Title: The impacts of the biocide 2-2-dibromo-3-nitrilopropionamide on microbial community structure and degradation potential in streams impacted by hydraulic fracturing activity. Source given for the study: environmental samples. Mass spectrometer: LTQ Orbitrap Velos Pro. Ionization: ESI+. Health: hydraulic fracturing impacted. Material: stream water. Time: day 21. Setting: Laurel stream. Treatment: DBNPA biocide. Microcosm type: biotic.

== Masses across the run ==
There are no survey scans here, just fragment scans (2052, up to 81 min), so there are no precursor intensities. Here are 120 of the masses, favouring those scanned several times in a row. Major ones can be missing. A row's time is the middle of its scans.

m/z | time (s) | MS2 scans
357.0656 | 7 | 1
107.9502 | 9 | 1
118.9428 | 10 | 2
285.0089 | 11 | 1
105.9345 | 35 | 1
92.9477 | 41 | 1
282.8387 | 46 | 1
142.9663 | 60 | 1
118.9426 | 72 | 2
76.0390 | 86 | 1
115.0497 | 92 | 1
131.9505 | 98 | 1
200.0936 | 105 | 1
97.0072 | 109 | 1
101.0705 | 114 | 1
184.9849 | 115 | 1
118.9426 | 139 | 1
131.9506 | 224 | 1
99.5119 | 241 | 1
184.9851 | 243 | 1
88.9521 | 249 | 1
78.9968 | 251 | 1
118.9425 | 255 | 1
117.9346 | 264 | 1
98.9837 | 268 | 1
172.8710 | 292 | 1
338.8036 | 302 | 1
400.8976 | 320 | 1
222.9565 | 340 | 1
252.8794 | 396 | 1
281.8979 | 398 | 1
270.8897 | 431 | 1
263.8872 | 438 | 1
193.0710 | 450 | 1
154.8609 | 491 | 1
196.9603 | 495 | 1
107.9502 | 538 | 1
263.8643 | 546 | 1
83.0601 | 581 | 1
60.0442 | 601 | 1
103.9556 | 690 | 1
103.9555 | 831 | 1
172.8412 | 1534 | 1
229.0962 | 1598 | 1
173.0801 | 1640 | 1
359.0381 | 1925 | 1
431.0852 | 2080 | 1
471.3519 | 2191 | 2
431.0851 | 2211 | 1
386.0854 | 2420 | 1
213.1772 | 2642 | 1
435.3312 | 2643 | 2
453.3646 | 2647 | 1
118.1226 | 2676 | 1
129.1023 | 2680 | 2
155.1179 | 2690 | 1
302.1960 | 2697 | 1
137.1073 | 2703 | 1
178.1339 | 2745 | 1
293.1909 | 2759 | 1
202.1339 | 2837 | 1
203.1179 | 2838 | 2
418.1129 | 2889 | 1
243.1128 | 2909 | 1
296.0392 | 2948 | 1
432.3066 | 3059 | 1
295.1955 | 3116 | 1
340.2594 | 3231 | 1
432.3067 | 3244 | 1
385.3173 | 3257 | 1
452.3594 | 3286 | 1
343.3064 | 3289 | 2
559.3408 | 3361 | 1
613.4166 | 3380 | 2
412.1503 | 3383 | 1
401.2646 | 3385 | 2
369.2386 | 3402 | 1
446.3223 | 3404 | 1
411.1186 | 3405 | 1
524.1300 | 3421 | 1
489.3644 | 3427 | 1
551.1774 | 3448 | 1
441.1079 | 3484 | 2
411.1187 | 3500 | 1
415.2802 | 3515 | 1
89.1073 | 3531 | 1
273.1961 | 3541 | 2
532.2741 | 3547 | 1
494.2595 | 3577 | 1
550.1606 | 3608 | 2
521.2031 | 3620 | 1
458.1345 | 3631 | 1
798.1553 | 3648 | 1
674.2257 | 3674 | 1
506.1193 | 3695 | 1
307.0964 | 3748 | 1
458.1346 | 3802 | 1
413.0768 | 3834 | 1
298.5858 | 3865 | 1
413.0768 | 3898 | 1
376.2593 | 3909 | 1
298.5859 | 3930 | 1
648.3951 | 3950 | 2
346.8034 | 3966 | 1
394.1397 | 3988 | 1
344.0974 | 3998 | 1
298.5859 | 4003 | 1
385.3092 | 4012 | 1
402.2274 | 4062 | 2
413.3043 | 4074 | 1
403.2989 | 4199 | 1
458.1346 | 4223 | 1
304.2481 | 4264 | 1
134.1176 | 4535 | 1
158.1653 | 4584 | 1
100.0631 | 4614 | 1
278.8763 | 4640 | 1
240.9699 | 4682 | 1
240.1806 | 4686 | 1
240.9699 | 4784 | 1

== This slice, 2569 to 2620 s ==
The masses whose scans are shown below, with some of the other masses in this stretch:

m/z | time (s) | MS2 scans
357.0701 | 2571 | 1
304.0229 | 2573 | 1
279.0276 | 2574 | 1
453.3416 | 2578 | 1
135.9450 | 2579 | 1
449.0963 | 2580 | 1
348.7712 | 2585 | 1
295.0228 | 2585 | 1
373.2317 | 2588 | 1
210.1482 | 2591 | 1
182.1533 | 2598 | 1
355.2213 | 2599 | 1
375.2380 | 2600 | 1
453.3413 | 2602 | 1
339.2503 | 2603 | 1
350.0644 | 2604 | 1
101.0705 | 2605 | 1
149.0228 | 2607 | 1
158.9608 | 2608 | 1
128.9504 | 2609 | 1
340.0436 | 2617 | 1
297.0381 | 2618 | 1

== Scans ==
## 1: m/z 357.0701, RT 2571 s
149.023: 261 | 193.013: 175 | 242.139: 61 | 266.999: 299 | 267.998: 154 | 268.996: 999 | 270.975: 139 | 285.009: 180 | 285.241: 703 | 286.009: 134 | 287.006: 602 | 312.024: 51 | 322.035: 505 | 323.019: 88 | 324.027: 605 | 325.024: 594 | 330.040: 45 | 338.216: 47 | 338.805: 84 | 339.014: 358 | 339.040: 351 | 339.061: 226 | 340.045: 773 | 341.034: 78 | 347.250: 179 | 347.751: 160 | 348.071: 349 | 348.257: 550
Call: Precursor loses NH3 to 340.045, H2O to 339.061, H2O + NH3 to 322.035. No confident formula. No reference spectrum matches.

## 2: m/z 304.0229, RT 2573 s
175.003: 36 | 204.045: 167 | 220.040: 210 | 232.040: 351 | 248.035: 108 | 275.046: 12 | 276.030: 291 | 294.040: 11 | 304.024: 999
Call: Reads as metal adduct ion. (p = 0.57)

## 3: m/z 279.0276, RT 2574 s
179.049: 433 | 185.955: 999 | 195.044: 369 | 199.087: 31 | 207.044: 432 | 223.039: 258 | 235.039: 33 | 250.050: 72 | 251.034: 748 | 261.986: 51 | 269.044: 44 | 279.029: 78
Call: C16H7O5+; most likely C16H6O5 as [M+H]+. No structure assigned. (p = 0.74).
Peak formulas, by exact mass: 179.049 C13H7O+ loss of C3O4; 195.044 C13H7O2+ loss of C3O3; 279.029 C16H7O5+ precursor
Candidates for C16H6O5 [M+H]+, with the chance of each: naphtho[3,2-e][2]benzofuran-1,3,6,11-tetrone, O=c1oc(=O)c2c1ccc1c(=O)c3ccccc3c(=O)c12 0.05; naphtho[2,3-f][2]benzofuran-1,3,5,10-tetrone, O=c1oc(=O)c2cc3c(=O)c4ccccc4c(=O)c3cc12 0.05; not listed 0.90

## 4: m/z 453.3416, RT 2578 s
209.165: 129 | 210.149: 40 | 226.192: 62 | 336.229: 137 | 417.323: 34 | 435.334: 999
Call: [M+H]+ of C24H44N4O4; best candidate, uncertain: O=C1CCCCC(=O)NCCCCCCNC(=O)CCCCC(=O)NCCCCCCN1. (p = 0.64). Class: Lactams.
Peak formulas, by exact mass: 209.165 C12H21N2O+; 210.149 C12H20NO2+; 226.192 C12H24N3O+; 336.229 C18H30N3O3+; 435.334 C24H43N4O3+ loss of H2O
Candidates for C24H44N4O4 [M+H]+, with the chance of each: O=C1CCCCC(=O)NCCCCCCNC(=O)CCCCC(=O)NCCCCCCN1 0.64; O=C1CCCCCNC(=O)CCCCCNC(=O)CCCCCNC(=O)CCCCCN1 0.08; not listed 0.28

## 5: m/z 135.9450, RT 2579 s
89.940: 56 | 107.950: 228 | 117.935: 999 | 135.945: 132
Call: Reads as inorganic or metal-containing ion. (p = 0.80)

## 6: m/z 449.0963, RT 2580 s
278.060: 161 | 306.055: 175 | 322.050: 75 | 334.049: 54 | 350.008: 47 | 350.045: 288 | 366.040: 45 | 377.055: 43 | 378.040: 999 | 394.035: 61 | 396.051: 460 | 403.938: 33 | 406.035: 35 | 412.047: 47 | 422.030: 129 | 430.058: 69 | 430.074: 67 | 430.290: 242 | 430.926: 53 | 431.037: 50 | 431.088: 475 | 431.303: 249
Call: Precursor loses H2O to 431.088. Tentative formulas, best first: C23H17N2O8+, score 0.35; C15H21N4O10S+, score 0.09. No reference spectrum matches.

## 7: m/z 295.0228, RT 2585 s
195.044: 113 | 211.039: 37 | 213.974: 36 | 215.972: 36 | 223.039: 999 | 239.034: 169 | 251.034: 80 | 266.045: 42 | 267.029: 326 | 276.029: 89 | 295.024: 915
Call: C16H7O6+; most likely C16H6O6 as [M+H]+. No structure assigned. (p = 0.74).
Peak formulas, by exact mass: 195.044 C13H7O2+ loss of C3O4; 295.024 C16H7O6+ precursor
Candidates for C16H6O6 [M+H]+, with the chance of each: BPDA, O=C1OC(=O)c2cc(-c3ccc4c(c3)C(=O)OC4=O)ccc21 0.07; 8-phenylfuro[3,4-f][2]benzofuran-1,3,5,7-tetrone, O=c1oc(=O)c2c(-c3ccccc3)c3c(=O)oc(=O)c3cc12 0.04; O=C1OC(=O)c2cccc3c2c(=O)oc(=O)c2c1cccc23 0.04; 4-phenylfuro[3,4-e][2]benzofuran-1,3,6,8-tetrone, O=c1oc(=O)c2c1cc(-c1ccccc1)c1c(=O)oc(=O)c12 0.04; not listed 0.81

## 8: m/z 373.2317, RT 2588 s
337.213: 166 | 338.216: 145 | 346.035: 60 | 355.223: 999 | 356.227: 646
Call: C18H33N2O6+; most likely C18H32N2O6 as [M+H]+. No structure assigned. (p = 0.96).
Peak formulas, by exact mass: 337.213 C18H29N2O4+ loss of 2 H2O; 355.223 C18H31N2O5+ loss of H2O
Candidates for C18H32N2O6 [M+H]+, with the chance of each: O=C(O)CCCCC(=O)NCCCCCCNC(=O)CCCCC(=O)O 0.23; O=C(O)CCCCCNC(=O)CCCCCNC(=O)CCCCC(=O)O (in silico) 0.13; not listed 0.64

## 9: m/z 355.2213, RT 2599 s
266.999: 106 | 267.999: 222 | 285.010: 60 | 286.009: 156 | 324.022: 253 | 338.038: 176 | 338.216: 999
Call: Ion formula probably C18H31N2O5+. The call may need more than this one scan. Some main peaks are unassigned, so the spectrum may be mixed.

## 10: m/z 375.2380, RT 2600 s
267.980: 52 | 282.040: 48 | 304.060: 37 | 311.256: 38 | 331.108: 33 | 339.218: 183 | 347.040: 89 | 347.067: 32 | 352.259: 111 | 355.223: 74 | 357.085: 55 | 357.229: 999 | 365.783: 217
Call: Precursor loses H2O to 357.229, 2 H2O to 339.218. Tentative formulas, best first: C19H35O7+, score 0.67; C20H31N4O3+, score 0.10. The first would be C19H34O7 as [M+H]+. If C19H35O7+: assigned product ions: 357.229 C19H33O6+, 339.218 C19H31O5+. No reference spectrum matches.

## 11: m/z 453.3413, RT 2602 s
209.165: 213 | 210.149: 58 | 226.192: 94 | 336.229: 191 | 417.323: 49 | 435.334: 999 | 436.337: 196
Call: [M+H]+ of C24H44N4O4; best candidate, uncertain: O=C1CCCCC(=O)NCCCCCCNC(=O)CCCCC(=O)NCCCCCCN1. (p = 0.65). Class: Lactams.
Peak formulas, by exact mass: 209.165 C12H21N2O+; 210.149 C12H20NO2+; 226.192 C12H24N3O+; 336.229 C18H30N3O3+; 417.323 C24H41N4O2+ loss of 2 H2O; 435.334 C24H43N4O3+ loss of H2O
Candidates for C24H44N4O4 [M+H]+, with the chance of each: O=C1CCCCC(=O)NCCCCCCNC(=O)CCCCC(=O)NCCCCCCN1 0.65; O=C1CCCCCNC(=O)CCCCCNC(=O)CCCCCNC(=O)CCCCCN1 0.08; not listed 0.27

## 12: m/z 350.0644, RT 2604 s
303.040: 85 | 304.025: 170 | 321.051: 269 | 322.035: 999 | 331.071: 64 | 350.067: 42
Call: Precursor loses C2H4 to 322.035, C2H6O to 304.025. Tentative formulas, best first: C11H16N3O8S+, score 0.15. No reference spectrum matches.

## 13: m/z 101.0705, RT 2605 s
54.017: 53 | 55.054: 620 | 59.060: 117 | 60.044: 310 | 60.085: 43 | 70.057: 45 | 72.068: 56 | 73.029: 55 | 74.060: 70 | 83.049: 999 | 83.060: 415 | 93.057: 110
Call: Ion formula probably C4H9N2O+.

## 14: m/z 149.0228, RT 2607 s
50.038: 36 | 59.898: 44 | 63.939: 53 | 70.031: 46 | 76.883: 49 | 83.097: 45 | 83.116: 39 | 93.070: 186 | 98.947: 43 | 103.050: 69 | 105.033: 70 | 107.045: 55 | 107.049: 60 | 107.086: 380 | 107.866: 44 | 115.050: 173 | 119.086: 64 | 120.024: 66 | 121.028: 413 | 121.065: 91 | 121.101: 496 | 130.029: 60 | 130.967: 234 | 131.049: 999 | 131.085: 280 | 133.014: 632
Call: Ion formula probably C8H5O3+. The call may need more than this one scan. Some main peaks are unassigned, so the spectrum may be mixed.

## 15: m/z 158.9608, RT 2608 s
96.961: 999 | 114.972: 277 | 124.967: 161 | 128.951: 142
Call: Reads as inorganic or metal-containing ion. (p = 0.80)

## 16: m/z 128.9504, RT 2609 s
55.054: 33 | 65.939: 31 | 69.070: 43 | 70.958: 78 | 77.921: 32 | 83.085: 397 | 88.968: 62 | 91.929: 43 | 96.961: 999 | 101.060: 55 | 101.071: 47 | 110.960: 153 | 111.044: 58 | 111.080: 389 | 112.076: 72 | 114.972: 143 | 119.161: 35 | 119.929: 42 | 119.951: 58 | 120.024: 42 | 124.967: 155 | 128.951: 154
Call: C2H3Cl2O2+; most likely C2H2Cl2O2 as [M+H]+. No structure assigned.

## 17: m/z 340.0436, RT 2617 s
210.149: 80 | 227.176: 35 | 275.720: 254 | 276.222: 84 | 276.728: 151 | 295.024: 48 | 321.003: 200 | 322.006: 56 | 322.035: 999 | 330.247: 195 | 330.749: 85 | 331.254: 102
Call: Precursor loses H2O to 322.035. Tentative formulas, best first: C17H10NO7+, score 0.33. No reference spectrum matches.

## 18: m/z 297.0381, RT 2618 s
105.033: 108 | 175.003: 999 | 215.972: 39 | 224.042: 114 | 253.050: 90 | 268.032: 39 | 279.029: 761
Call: C16H9O6+; most likely C16H8O6 as [M+H]+. No structure assigned. (p = 0.84).
Peak formulas, by exact mass: 253.050 C15H9O4+ loss of CO2

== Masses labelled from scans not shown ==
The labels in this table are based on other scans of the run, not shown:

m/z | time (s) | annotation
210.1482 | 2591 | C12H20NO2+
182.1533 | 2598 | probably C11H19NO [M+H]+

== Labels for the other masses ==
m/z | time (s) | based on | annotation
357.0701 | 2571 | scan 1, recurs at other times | unlabelled (perhaps background, or a peak's tail)
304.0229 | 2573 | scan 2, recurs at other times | probably a metal adduct ion (perhaps background, or a peak's tail)
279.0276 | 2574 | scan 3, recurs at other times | probably C16H6O5 [M+H]+ (perhaps background, or a peak's tail)
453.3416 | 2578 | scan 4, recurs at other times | tentatively O=C1CCCCC(=O)NCCCCCCNC(=O)CCCCC(=O)NCCCCCCN1, C24H44N4O4 [M+H]+, usually a lab contaminant (perhaps background, or a peak's tail)
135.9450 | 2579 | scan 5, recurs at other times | probably an inorganic or metal-containing ion (perhaps background, or a peak's tail)
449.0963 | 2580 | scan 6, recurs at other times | unlabelled (perhaps background, or a peak's tail)
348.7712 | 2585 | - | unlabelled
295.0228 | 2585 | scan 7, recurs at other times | probably C16H6O6 [M+H]+ (perhaps background, or a peak's tail)
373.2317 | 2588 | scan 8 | probably C18H32N2O6 [M+H]+
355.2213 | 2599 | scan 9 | tentatively C18H31N2O5+ (the spectrum may be mixed)
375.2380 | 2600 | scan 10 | unlabelled
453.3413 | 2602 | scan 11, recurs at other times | tentatively O=C1CCCCC(=O)NCCCCCCNC(=O)CCCCC(=O)NCCCCCCN1, C24H44N4O4 [M+H]+, usually a lab contaminant (perhaps background, or a peak's tail)
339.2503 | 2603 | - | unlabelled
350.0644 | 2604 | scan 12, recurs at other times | unlabelled (perhaps background, or a peak's tail)
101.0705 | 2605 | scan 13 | tentatively C4H9N2O+
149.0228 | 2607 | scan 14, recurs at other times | tentatively C8H5O3+ (the spectrum may be mixed) (perhaps background, or a peak's tail)
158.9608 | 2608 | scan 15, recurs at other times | probably an inorganic or metal-containing ion (perhaps background, or a peak's tail)
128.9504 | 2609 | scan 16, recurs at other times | probably C2H2Cl2O2 [M+H]+ (perhaps background, or a peak's tail)
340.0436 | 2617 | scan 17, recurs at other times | unlabelled (perhaps background, or a peak's tail)
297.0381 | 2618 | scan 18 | probably C16H8O6 [M+H]+